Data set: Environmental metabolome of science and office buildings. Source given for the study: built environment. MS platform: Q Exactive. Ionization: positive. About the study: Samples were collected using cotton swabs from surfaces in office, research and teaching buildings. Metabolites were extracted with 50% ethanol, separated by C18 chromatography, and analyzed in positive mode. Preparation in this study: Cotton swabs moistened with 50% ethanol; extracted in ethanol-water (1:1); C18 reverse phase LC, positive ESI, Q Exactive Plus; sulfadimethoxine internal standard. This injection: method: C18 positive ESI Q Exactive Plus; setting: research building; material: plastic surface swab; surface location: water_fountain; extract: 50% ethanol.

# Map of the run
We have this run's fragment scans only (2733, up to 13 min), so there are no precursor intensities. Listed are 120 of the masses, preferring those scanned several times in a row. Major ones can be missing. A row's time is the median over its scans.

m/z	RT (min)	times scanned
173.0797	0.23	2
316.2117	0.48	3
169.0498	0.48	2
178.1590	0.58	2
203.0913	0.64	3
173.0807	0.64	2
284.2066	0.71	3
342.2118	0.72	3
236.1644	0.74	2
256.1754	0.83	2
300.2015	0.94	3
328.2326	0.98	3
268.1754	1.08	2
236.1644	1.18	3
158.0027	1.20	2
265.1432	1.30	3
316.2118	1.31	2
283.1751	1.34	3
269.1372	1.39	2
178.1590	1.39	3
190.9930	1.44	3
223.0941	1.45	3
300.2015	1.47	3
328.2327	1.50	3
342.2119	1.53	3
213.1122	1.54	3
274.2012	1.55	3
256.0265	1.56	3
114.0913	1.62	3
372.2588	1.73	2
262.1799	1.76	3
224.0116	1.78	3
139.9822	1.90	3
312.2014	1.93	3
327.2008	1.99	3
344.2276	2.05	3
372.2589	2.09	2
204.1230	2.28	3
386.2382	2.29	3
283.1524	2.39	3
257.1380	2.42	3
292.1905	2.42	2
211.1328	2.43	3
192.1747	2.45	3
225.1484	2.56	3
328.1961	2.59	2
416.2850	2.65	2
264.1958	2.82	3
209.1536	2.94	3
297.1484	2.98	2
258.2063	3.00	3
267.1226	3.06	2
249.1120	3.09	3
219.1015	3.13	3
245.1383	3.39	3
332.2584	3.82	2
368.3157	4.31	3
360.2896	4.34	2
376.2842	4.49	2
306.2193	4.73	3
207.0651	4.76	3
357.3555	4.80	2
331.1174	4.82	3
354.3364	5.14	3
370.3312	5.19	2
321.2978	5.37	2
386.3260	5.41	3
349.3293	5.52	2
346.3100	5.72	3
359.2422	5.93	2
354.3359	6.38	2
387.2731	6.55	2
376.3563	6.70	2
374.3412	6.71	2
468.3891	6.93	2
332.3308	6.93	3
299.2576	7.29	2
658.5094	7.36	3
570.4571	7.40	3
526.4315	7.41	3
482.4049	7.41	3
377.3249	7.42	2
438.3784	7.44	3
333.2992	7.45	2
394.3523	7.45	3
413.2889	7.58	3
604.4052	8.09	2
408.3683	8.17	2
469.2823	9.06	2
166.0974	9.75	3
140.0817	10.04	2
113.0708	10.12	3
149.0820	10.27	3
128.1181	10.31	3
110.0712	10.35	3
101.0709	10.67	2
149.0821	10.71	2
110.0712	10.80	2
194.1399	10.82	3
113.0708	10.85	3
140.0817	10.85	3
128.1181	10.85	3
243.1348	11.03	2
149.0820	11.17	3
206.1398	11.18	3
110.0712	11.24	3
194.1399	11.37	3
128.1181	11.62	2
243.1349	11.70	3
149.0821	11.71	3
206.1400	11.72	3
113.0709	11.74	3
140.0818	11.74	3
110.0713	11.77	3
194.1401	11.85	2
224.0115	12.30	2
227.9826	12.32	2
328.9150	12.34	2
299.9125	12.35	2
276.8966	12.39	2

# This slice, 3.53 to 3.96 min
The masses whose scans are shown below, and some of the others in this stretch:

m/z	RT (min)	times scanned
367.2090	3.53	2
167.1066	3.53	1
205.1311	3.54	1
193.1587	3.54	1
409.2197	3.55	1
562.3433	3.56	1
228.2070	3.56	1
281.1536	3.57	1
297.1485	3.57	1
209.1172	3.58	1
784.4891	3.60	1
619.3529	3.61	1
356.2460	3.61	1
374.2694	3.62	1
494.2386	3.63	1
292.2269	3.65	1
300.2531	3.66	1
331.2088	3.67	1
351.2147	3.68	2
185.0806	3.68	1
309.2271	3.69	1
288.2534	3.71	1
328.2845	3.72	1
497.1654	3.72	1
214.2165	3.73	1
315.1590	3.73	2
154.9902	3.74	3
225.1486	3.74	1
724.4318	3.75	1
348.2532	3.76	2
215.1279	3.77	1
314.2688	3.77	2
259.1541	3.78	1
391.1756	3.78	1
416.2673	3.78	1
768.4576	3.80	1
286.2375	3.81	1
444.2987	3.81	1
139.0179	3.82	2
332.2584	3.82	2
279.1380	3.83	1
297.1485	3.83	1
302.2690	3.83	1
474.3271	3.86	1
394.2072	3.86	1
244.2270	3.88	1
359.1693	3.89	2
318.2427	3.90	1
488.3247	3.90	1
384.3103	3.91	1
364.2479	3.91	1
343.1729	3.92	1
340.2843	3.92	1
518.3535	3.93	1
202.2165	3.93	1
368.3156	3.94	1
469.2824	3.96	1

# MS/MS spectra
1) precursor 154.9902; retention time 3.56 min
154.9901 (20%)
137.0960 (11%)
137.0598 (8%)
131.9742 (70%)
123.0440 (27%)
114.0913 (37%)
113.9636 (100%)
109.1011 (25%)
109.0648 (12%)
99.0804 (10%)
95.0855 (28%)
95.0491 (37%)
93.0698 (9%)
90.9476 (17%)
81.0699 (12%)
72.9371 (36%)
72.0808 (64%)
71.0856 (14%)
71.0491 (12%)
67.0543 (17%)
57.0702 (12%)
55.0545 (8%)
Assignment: Probably not a sample metabolite as such: iron adduct ion, FeC4H7N2O+. A better scan would help confirm this. Estimated probability 0.93.

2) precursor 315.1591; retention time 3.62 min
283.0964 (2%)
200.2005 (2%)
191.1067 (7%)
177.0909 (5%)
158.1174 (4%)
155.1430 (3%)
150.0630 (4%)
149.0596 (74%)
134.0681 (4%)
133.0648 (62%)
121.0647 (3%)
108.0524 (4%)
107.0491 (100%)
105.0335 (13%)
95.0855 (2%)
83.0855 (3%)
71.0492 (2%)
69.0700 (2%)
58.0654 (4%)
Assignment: Composition C19H23O4+; not identified further. Estimated probability 1.00. Class: Diarylheptanoids.
Peak assignments: m/z 191.1067 C12H15O2+; m/z 177.0909 C11H13O2+; m/z 149.0596 C9H9O2+; m/z 133.0648 C9H9O+; m/z 107.0491 C7H7O+; m/z 105.0335 C7H5O+

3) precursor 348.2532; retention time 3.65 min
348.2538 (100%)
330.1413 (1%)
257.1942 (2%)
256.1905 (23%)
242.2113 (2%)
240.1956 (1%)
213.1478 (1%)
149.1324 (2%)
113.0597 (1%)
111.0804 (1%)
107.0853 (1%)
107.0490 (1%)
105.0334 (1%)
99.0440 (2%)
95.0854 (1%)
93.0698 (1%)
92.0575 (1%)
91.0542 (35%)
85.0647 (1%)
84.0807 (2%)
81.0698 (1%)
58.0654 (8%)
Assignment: Composition C21H34NO3+; not identified further. Estimated probability 1.00.
Peak assignments: m/z 348.2538 C21H34NO3+ (precursor); m/z 256.1905 C14H26NO3+ (loss of C7H8); m/z 242.2113 C14H28NO2+; m/z 149.1324 C11H17+; m/z 99.0440 C5H7O2+; m/z 91.0542 C7H7+; m/z 84.0807 C5H10N+; m/z 58.0654 C3H8N+

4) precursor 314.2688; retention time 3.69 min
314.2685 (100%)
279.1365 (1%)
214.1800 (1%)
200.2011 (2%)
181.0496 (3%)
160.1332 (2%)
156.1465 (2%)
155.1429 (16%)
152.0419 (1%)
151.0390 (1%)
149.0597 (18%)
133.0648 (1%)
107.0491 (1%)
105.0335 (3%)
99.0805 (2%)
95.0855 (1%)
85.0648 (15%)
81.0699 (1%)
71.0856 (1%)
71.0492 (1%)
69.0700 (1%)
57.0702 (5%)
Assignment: Ion formula probably C18H36NO3+. Estimated probability 0.81.
Peak assignments: m/z 314.2685 C18H36NO3+ (precursor); m/z 214.1800 C12H24NO2+; m/z 200.2011 C12H26NO+; m/z 160.1332 C8H18NO2+; m/z 155.1429 C10H19O+; m/z 133.0648 C9H9O+; m/z 107.0491 C7H7O+; m/z 105.0335 C7H5O+; m/z 99.0805 C6H11O+; m/z 95.0855 C7H11+; m/z 85.0648 C5H9O+; m/z 81.0699 C6H9+; m/z 71.0856 C5H11+; m/z 69.0700 C5H9+; m/z 57.0702 C4H9+

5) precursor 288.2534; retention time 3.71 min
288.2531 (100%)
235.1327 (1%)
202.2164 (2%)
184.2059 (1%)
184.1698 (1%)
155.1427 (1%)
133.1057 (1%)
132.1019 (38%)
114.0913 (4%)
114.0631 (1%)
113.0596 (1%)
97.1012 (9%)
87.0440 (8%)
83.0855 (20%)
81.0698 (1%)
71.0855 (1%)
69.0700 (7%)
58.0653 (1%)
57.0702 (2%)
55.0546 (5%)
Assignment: Composition C16H34NO3+; not identified further. Estimated probability 1.00.
Peak assignments: m/z 288.2531 C16H34NO3+ (precursor); m/z 202.2164 C12H28NO+ (loss of C4H6O2); m/z 132.1019 C6H14NO2+; m/z 114.0913 C6H12NO+; m/z 97.1012 C7H13+; m/z 87.0440 C4H7O2+; m/z 83.0855 C6H11+; m/z 69.0700 C5H9+; m/z 57.0702 C4H9+; m/z 55.0546 C4H7+

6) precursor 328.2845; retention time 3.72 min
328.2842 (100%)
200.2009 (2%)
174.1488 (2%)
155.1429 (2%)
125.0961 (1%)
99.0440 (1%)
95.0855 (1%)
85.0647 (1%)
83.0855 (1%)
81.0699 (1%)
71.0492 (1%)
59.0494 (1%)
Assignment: Composition C19H38NO3+; not identified further. Estimated probability 0.99. Class: Fatty Acyls.
Peak assignments: m/z 328.2842 C19H38NO3+ (precursor); m/z 200.2009 C12H26NO+; m/z 174.1488 C9H20NO2+; m/z 155.1429 C10H19O+; m/z 125.0961 C8H13O+; m/z 99.0440 C5H7O2+; m/z 95.0855 C7H11+; m/z 85.0647 C5H9O+; m/z 83.0855 C6H11+; m/z 81.0699 C6H9+; m/z 71.0492 C4H7O+; m/z 59.0494 C3H7O+

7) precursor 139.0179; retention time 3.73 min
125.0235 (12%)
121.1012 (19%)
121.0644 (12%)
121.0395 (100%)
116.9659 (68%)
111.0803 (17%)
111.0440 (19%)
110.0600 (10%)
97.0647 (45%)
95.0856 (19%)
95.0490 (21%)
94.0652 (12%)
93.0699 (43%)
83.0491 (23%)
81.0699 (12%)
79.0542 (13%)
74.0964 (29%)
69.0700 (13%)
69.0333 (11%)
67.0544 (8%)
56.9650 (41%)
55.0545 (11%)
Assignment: Not annotated.

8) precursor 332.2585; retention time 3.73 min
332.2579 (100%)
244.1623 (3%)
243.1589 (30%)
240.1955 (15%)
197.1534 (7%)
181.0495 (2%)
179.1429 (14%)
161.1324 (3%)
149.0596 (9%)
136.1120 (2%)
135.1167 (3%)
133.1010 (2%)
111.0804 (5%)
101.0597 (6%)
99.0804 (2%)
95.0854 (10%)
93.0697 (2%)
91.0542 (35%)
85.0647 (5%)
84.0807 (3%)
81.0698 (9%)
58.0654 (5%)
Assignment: Ion formula probably C21H34NO2+. Estimated probability 0.60.
Peak assignments: m/z 332.2579 C21H34NO2+ (precursor); m/z 240.1955 C14H26NO2+ (loss of C7H8); m/z 197.1534 C12H21O2+; m/z 179.1429 C12H19O+; m/z 161.1324 C12H17+; m/z 149.0596 C9H9O2+; m/z 136.1120 C9H14N+; m/z 135.1167 C10H15+; m/z 133.1010 C10H13+; m/z 111.0804 C7H11O+; m/z 101.0597 C5H9O2+; m/z 99.0804 C6H11O+; m/z 95.0854 C7H11+; m/z 93.0697 C7H9+; m/z 91.0542 C7H7+; m/z 85.0647 C5H9O+; m/z 84.0807 C5H10N+; m/z 81.0698 C6H9+; m/z 58.0654 C3H8N+

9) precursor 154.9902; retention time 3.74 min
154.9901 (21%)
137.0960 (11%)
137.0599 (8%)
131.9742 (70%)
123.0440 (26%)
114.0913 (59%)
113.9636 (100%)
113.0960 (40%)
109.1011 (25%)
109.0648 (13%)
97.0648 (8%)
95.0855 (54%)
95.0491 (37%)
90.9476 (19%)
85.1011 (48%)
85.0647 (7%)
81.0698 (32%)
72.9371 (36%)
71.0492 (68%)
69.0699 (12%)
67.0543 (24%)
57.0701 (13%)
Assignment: Probably not a sample metabolite as such: iron adduct ion, FeC4H7N2O+. A better scan would help confirm this. Estimated probability 0.87.

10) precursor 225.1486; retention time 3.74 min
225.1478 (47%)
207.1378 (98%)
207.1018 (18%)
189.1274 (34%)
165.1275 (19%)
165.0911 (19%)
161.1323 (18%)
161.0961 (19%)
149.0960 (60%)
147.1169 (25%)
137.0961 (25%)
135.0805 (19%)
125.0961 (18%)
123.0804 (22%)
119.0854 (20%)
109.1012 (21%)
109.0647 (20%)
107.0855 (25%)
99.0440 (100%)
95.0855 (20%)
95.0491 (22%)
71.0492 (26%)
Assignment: C13H21O3+; most likely C13H20O3 as [M+H]+. No structure assigned. Estimated probability 0.88.
Peak assignments: m/z 225.1478 C13H21O3+ (precursor); m/z 207.1378 C13H19O2+ (loss of H2O); m/z 189.1274 C13H17O+ (loss of 2 H2O); m/z 165.1275 C11H17O+ (loss of C2H4O2); m/z 165.0911 C10H13O2+ (loss of C3H8O); m/z 161.1323 C12H17+ (loss of CH2O2 + H2O); m/z 161.0961 C11H13O+; m/z 149.0960 C10H13O+ (loss of C3H8O2); m/z 147.1169 C11H15+ (loss of C2H6O3); m/z 137.0961 C9H13O+ (loss of C4H8O2); m/z 135.0805 C9H11O+ (loss of C4H10O2); m/z 125.0961 C8H13O+; m/z 123.0804 C8H11O+; m/z 119.0854 C9H11+; m/z 109.1012 C8H13+; m/z 109.0647 C7H9O+; m/z 107.0855 C8H11+; m/z 99.0440 C5H7O2+; m/z 95.0855 C7H11+; m/z 95.0491 C6H7O+; m/z 71.0492 C4H7O+

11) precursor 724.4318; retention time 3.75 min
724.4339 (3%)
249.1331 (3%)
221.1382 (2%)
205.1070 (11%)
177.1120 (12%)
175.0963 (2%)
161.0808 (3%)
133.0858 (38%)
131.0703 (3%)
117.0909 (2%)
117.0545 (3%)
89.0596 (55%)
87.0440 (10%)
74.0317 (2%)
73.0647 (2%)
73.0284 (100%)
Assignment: C31H66NO17+; most likely C31H62O17 as [M+NH4]+. No structure assigned. Estimated probability 0.82. Class: Carboxylic acids and derivatives.
Ranked candidates for C31H62O17 [M+NH4]+: O=C(O)CCOCCOCCOCCOCCOCCOCCOCCOCCOCCOCCOCCOCCOCCOCCO (0.15); O=COCCOCCOCCOCCOCCOCCOCCOCCOCCOCCOCCOCCOCCOCCOCCO (in silico) (0.10); COC(=O)COCCOCCOCCOCCOCCOCCOCCOCCOCCOCCOCCOCCOCCOCCO (0.08); none of these (0.67)
Peak assignments: m/z 724.4339 C31H66NO17+ (precursor); m/z 205.1070 C9H17O5+; m/z 177.1120 C8H17O4+; m/z 133.0858 C6H13O3+; m/z 89.0596 C4H9O2+; m/z 87.0440 C4H7O2+; m/z 73.0284 C3H5O2+

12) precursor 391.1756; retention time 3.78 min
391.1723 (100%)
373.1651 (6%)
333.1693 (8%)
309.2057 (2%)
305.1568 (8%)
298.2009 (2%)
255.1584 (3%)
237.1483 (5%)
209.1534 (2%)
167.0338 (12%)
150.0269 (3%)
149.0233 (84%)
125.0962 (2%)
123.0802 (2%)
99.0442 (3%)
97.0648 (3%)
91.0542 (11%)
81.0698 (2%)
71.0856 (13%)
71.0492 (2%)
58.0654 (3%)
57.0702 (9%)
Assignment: Ranked ion formulas (unconfirmed): C21H27O7+ 0.89. The first would be C21H26O7 as [M+H]+. Under C21H27O7+: peaks explained: 373.1651 C21H25O6+, 333.1693 C19H25O5+, 237.1483 C14H21O3+, 167.0338 C8H7O4+, 149.0233 C8H5O3+, 91.0542 C7H7+, 71.0856 C5H11+, 57.0702 C4H9+. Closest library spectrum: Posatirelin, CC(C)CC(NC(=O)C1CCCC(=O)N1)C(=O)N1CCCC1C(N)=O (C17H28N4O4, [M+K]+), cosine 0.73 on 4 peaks; too weak to name it.

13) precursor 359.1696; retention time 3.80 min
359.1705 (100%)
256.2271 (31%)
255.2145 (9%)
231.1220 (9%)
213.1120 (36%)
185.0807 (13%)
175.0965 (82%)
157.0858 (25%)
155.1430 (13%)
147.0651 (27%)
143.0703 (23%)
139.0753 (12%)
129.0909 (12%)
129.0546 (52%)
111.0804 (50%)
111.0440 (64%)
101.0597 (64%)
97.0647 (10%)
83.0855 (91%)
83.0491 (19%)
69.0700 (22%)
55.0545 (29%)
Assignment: Ion formula probably C17H27O8+. Estimated probability 0.78.
Peak assignments: m/z 359.1705 C17H27O8+ (precursor); m/z 231.1220 C11H19O5+; m/z 213.1120 C11H17O4+; m/z 185.0807 C9H13O4+; m/z 175.0965 C8H15O4+; m/z 157.0858 C8H13O3+; m/z 155.1430 C10H19O+; m/z 147.0651 C6H11O4+; m/z 143.0703 C7H11O3+; m/z 139.0753 C8H11O2+; m/z 129.0909 C7H13O2+; m/z 129.0546 C6H9O3+; m/z 111.0804 C7H11O+; m/z 111.0440 C6H7O2+; m/z 101.0597 C5H9O2+; m/z 97.0647 C6H9O+; m/z 83.0855 C6H11+; m/z 83.0491 C5H7O+; m/z 69.0700 C5H9+; m/z 55.0545 C4H7+

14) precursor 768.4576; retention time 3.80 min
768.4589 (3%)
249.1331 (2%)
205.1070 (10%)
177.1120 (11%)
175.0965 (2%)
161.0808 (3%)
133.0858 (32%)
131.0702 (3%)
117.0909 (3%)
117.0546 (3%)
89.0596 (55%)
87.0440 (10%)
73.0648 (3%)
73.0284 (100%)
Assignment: C33H70NO18+; most likely C33H66O18 as [M+NH4]+. No structure assigned. Estimated probability 0.77.
Ranked candidates for C33H66O18 [M+NH4]+: O=C(O)CCOCCOCCOCCOCCOCCOCCOCCOCCOCCOCCOCCOCCOCCOCCOCCO (0.20); COC(=O)COCCOCCOCCOCCOCCOCCOCCOCCOCCOCCOCCOCCOCCOCCOCCO (0.11); O=COCCOCCOCCOCCOCCOCCOCCOCCOCCOCCOCCOCCOCCOCCOCCOCCO (in silico) (0.09); none of these (0.60)
Peak assignments: m/z 768.4589 C33H70NO18+ (precursor); m/z 205.1070 C9H17O5+; m/z 177.1120 C8H17O4+; m/z 133.0858 C6H13O3+; m/z 89.0596 C4H9O2+; m/z 87.0440 C4H7O2+; m/z 73.0284 C3H5O2+

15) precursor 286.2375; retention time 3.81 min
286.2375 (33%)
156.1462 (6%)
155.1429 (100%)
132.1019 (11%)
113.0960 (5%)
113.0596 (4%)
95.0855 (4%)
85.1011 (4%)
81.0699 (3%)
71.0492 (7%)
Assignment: Composition C16H32NO3+; not identified further. Estimated probability 0.99.
Peak assignments: m/z 286.2375 C16H32NO3+ (precursor); m/z 155.1429 C10H19O+; m/z 132.1019 C6H14NO2+; m/z 113.0960 C7H13O+; m/z 113.0596 C6H9O2+; m/z 95.0855 C7H11+; m/z 85.1011 C6H13+; m/z 71.0492 C4H7O+

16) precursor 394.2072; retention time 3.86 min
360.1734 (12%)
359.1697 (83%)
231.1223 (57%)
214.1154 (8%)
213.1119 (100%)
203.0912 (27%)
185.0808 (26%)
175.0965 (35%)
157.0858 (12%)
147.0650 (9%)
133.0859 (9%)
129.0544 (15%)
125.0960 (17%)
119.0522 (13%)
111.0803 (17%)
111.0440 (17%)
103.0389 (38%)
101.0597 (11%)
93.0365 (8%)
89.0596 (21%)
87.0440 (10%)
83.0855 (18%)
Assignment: C17H32NO9+; most likely C17H28O9 as [M+NH4]+. No structure assigned. Estimated probability 0.96.
Peak assignments: m/z 359.1697 C17H27O8+ (loss of H2O + NH3); m/z 231.1223 C11H19O5+; m/z 213.1119 C11H17O4+; m/z 203.0912 C9H15O5+; m/z 185.0808 C9H13O4+; m/z 175.0965 C8H15O4+; m/z 157.0858 C8H13O3+; m/z 147.0650 C6H11O4+; m/z 133.0859 C6H13O3+; m/z 129.0544 C6H9O3+; m/z 125.0960 C8H13O+; m/z 111.0803 C7H11O+; m/z 111.0440 C6H7O2+; m/z 103.0389 C4H7O3+; m/z 101.0597 C5H9O2+; m/z 89.0596 C4H9O2+; m/z 87.0440 C4H7O2+; m/z 83.0855 C6H11+

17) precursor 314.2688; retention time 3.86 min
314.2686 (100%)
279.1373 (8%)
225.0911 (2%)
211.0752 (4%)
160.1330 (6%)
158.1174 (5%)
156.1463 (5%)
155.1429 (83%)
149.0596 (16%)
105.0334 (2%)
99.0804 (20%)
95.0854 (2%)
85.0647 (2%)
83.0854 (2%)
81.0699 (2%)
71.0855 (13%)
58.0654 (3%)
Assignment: Composition C18H36NO3+; not identified further. Estimated probability 0.99.
Peak assignments: m/z 314.2686 C18H36NO3+ (precursor); m/z 160.1330 C8H18NO2+; m/z 158.1174 C8H16NO2+; m/z 155.1429 C10H19O+; m/z 99.0804 C6H11O+; m/z 71.0855 C5H11+

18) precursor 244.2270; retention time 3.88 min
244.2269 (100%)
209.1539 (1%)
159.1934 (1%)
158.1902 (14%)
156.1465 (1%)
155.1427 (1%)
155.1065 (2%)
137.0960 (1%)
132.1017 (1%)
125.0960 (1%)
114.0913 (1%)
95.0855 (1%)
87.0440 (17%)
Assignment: [M]+ of C14H30NO2, probably 3-carboxypropyl-dimethyl-octylazanium, CCCCCCCC[N+](C)(C)CCCC(=O)O. Estimated probability 0.76.
Ranked candidates for C14H30NO2 [M]+: 3-carboxypropyl-dimethyl-octylazanium, CCCCCCCC[N+](C)(C)CCCC(=O)O (0.76); none of these (0.24)
Peak assignments: m/z 244.2269 C14H30NO2+ (precursor); m/z 158.1902 C10H24N+ (loss of C4H6O2); m/z 132.1017 C6H14NO2+; m/z 95.0855 C7H11+; m/z 87.0440 C4H7O2+

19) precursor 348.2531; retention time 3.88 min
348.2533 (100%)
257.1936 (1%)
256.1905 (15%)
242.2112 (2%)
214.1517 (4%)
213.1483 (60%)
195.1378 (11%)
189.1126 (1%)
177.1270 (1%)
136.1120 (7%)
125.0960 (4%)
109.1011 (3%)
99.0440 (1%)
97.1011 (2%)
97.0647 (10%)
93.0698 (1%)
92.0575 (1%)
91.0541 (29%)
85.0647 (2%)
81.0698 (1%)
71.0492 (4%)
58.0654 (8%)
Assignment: C21H34NO3+; most likely C21H34NO3 as [M]+. No structure assigned. Estimated probability 0.82.
Peak assignments: m/z 348.2533 C21H34NO3+ (precursor); m/z 256.1905 C14H26NO3+ (loss of C7H8); m/z 213.1483 C12H21O3+; m/z 195.1378 C12H19O2+; m/z 136.1120 C9H14N+; m/z 125.0960 C8H13O+; m/z 109.1011 C8H13+; m/z 97.0647 C6H9O+; m/z 91.0541 C7H7+; m/z 71.0492 C4H7O+; m/z 58.0654 C3H8N+

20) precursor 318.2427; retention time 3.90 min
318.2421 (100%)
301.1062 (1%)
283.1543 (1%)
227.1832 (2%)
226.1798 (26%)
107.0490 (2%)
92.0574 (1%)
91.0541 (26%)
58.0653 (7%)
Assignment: Composition C20H32NO2+; not identified further. Estimated probability 1.00.
Peak assignments: m/z 318.2421 C20H32NO2+ (precursor); m/z 226.1798 C13H24NO2+ (loss of C7H8); m/z 107.0490 C7H7O+; m/z 91.0541 C7H7+; m/z 58.0653 C3H8N+

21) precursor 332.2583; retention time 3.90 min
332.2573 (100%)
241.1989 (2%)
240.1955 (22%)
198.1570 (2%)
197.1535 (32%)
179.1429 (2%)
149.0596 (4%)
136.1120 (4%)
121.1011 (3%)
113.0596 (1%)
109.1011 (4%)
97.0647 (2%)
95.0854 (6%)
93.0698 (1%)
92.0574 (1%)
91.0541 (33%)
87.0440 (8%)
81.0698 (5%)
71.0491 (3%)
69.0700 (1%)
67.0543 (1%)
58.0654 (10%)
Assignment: Ion formula probably C21H34NO2+. Estimated probability 0.76.
Peak assignments: m/z 332.2573 C21H34NO2+ (precursor); m/z 240.1955 C14H26NO2+ (loss of C7H8); m/z 197.1535 C12H21O2+; m/z 179.1429 C12H19O+; m/z 149.0596 C9H9O2+; m/z 136.1120 C9H14N+; m/z 121.1011 C9H13+; m/z 113.0596 C6H9O2+; m/z 109.1011 C8H13+; m/z 97.0647 C6H9O+; m/z 95.0854 C7H11+; m/z 93.0698 C7H9+; m/z 91.0541 C7H7+; m/z 87.0440 C4H7O2+; m/z 81.0698 C6H9+; m/z 71.0491 C4H7O+; m/z 67.0543 C5H7+; m/z 58.0654 C3H8N+

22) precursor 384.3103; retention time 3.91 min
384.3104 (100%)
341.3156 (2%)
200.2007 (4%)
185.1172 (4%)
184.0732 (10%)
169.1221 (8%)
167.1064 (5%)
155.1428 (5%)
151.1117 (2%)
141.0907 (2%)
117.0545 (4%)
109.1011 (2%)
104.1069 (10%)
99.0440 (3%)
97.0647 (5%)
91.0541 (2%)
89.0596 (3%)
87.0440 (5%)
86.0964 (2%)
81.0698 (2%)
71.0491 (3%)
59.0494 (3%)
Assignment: Small ions: 169.1221 C10H17O2+, 155.1428 C10H19O+, 151.1117 C10H15O+, 141.0907 C8H13O2+, 117.0545 C5H9O3+, 109.1011 C8H13+, 104.1069 C5H14NO+, 99.0440 C5H7O2+, 97.0647 C6H9O+, 91.0541 C7H7+, 89.0596 C4H9O2+, 87.0440 C4H7O2+, 86.0964 C5H12N+, 81.0698 C6H9+, 71.0491 C4H7O+, 59.0494 C3H7O+. Often a marker: 104.1069 (choline), 91.0541 (benzyl or tropylium), 89.0596 (polyethylene glycol unit); isomers are possible.

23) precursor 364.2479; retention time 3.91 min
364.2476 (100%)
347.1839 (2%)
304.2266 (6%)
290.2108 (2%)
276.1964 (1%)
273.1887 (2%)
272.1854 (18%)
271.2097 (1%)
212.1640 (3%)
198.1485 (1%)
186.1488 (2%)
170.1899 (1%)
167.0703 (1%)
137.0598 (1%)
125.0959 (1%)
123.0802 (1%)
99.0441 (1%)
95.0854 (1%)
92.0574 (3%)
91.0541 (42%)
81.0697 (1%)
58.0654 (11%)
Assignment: Composition C21H34NO4+; not identified further. Estimated probability 0.92.
Peak assignments: m/z 364.2476 C21H34NO4+ (precursor); m/z 304.2266 C19H30NO2+ (loss of C2H4O2); m/z 290.2108 C18H28NO2+ (loss of C3H6O2); m/z 272.1854 C14H26NO4+ (loss of C7H8); m/z 212.1640 C12H22NO2+; m/z 186.1488 C10H20NO2+; m/z 91.0541 C7H7+; m/z 58.0654 C3H8N+

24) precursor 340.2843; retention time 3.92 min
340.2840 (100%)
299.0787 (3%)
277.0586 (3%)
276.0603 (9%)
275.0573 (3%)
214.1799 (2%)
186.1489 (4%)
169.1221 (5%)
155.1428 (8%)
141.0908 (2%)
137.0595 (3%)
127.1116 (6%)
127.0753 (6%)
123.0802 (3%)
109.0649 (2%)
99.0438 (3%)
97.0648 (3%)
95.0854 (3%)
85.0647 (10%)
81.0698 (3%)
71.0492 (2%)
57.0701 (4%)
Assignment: Composition C20H38NO3+; not identified further. Estimated probability 0.91.
Peak assignments: m/z 340.2840 C20H38NO3+ (precursor); m/z 214.1799 C12H24NO2+; m/z 186.1489 C10H20NO2+; m/z 169.1221 C10H17O2+; m/z 155.1428 C10H19O+; m/z 141.0908 C8H13O2+; m/z 137.0595 C8H9O2+; m/z 127.1116 C8H15O+; m/z 127.0753 C7H11O2+; m/z 123.0802 C8H11O+; m/z 109.0649 C7H9O+; m/z 99.0438 C5H7O2+; m/z 97.0648 C6H9O+; m/z 95.0854 C7H11+; m/z 85.0647 C5H9O+; m/z 81.0698 C6H9+; m/z 71.0492 C4H7O+; m/z 57.0701 C4H9+

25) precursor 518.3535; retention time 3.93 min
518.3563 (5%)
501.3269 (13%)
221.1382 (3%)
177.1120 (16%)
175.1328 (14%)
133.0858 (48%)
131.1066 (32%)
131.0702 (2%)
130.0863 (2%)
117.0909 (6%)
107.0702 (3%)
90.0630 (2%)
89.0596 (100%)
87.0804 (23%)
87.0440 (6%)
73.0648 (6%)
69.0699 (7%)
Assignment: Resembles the [M+NH4]+ spectrum of dodecaethylene glycol (OCCOCCOCCOCCOCCOCCOCCOCCOCCOCCOCCOCCO, m/z 564.3590); the precursor differs by -CH2O2. Ion C23H52NO11+, neutral C23H48O11. The scaffold is a hypothesis.
Peak assignments: m/z 518.3563 C23H52NO11+ (precursor); m/z 501.3269 C23H49O11+ (loss of NH3); m/z 221.1382 C10H21O5+; m/z 177.1120 C8H17O4+; m/z 175.1328 C9H19O3+; m/z 133.0858 C6H13O3+; m/z 131.1066 C7H15O2+; m/z 131.0702 C6H11O3+; m/z 117.0909 C6H13O2+; m/z 89.0596 C4H9O2+; m/z 87.0804 C5H11O+; m/z 87.0440 C4H7O2+; m/z 73.0648 C4H9O+

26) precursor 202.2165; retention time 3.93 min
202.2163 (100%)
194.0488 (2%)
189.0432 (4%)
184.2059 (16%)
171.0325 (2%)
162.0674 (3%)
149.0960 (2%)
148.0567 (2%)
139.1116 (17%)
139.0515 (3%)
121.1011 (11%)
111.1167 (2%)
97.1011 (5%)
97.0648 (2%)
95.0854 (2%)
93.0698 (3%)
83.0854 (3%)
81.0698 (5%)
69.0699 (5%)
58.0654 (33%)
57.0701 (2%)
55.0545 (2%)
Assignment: C12H28NO+; most likely C12H27NO as [M+H]+. No structure assigned. Estimated probability 0.79.
Ranked candidates for C12H27NO [M+H]+: 1-(dimethylamino)decan-5-ol, CCCCCC(O)CCCCN(C)C (0.10); 1-(ethylamino)decan-4-ol, CCCCCCC(O)CCCNCC (0.07); 1-aminododecan-2-ol, CCCCCCCCCCC(O)CN (0.06); 10-(dimethylamino)decan-5-ol, CCCCC(O)CCCCCN(C)C (0.06); none of these (0.71)
Peak assignments: m/z 202.2163 C12H28NO+ (precursor); m/z 184.2059 C12H26N+ (loss of H2O); m/z 111.1167 C8H15+; m/z 97.1011 C7H13+; m/z 95.0854 C7H11+; m/z 83.0854 C6H11+; m/z 81.0698 C6H9+; m/z 69.0699 C5H9+; m/z 58.0654 C3H8N+; m/z 57.0701 C4H9+; m/z 55.0545 C4H7+

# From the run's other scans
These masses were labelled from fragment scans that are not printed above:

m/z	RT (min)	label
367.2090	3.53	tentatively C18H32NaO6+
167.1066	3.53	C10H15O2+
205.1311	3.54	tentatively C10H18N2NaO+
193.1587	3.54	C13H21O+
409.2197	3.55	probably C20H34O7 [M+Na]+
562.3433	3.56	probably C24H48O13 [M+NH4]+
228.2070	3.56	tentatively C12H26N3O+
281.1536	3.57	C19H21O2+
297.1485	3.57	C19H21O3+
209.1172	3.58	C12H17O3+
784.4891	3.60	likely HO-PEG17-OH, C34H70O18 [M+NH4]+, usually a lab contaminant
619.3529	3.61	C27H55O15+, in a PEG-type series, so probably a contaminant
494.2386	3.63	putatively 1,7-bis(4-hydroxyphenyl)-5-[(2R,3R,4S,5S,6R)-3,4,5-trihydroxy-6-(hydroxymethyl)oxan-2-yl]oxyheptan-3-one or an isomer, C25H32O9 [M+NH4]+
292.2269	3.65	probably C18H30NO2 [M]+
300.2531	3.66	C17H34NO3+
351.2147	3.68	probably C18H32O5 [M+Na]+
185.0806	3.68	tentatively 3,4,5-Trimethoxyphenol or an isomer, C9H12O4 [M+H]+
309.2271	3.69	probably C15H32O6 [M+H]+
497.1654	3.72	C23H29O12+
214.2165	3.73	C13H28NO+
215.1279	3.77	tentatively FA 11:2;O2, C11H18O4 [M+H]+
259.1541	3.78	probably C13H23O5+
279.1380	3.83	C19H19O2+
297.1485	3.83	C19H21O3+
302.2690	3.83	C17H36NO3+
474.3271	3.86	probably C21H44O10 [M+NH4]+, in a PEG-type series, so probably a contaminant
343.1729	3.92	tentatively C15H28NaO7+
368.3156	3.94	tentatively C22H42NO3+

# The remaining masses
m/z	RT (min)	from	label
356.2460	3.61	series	likely a PEG-type polymer or detergent, one of a series with steps of C2H4O
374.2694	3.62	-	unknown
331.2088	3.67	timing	probably [M+Na]+ of the molecule that gives 309.2271 (C15H32O6)
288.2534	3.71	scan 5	C16H34NO3+
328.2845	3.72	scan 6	C19H38NO3+
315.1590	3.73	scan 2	C19H23O4+
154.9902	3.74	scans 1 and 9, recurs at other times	probably an iron adduct ion (perhaps background, or a peak's tail)
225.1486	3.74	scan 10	probably C13H20O3 [M+H]+
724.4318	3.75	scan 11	probably C31H62O17 [M+NH4]+
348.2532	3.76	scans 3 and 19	probably C21H34NO3 [M]+
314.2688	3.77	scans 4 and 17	tentatively C18H36NO3+
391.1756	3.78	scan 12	unknown
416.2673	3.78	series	likely a PEG-type polymer or detergent, one of a series with steps of C2H4O
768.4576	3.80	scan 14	probably C33H66O18 [M+NH4]+
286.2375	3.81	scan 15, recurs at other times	C16H32NO3+ (perhaps background, or a peak's tail)
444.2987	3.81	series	likely a PEG-type polymer or detergent, one of a series with steps of C2H4O
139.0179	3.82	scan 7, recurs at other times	unknown (perhaps background, or a peak's tail)
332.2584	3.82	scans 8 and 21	tentatively C21H34NO2+
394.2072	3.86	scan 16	probably C17H28O9 [M+NH4]+
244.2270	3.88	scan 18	likely 3-carboxypropyl-dimethyl-octylazanium, C14H30NO2 [M]+, usually a lab contaminant
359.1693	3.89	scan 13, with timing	probably [M+H-H2O]+ of the molecule that gives 394.2072 (C17H28O9)
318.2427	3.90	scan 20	C20H32NO2+
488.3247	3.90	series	likely a PEG-type polymer or detergent, one of a series with steps of C2H4O
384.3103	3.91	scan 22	unknown
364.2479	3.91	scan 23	C21H34NO4+
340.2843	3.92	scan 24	C20H38NO3+
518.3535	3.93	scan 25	probably C23H48O11 [M+NH4]+, in a PEG-type series, so probably a contaminant
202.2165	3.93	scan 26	probably C12H27NO [M+H]+
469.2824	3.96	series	likely a PEG-type polymer or detergent, one of a series with steps of C2H4O

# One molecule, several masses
- At 3.69 min, 2 masses probably come from one molecule, C15H32O6: 309.2271 [M+H]+ and 331.2088 [M+Na]+.
- At 3.86 min, 2 masses probably come from one molecule, C17H28O9: 394.2072 [M+NH4]+ and 359.1693 [M+H-H2O]+.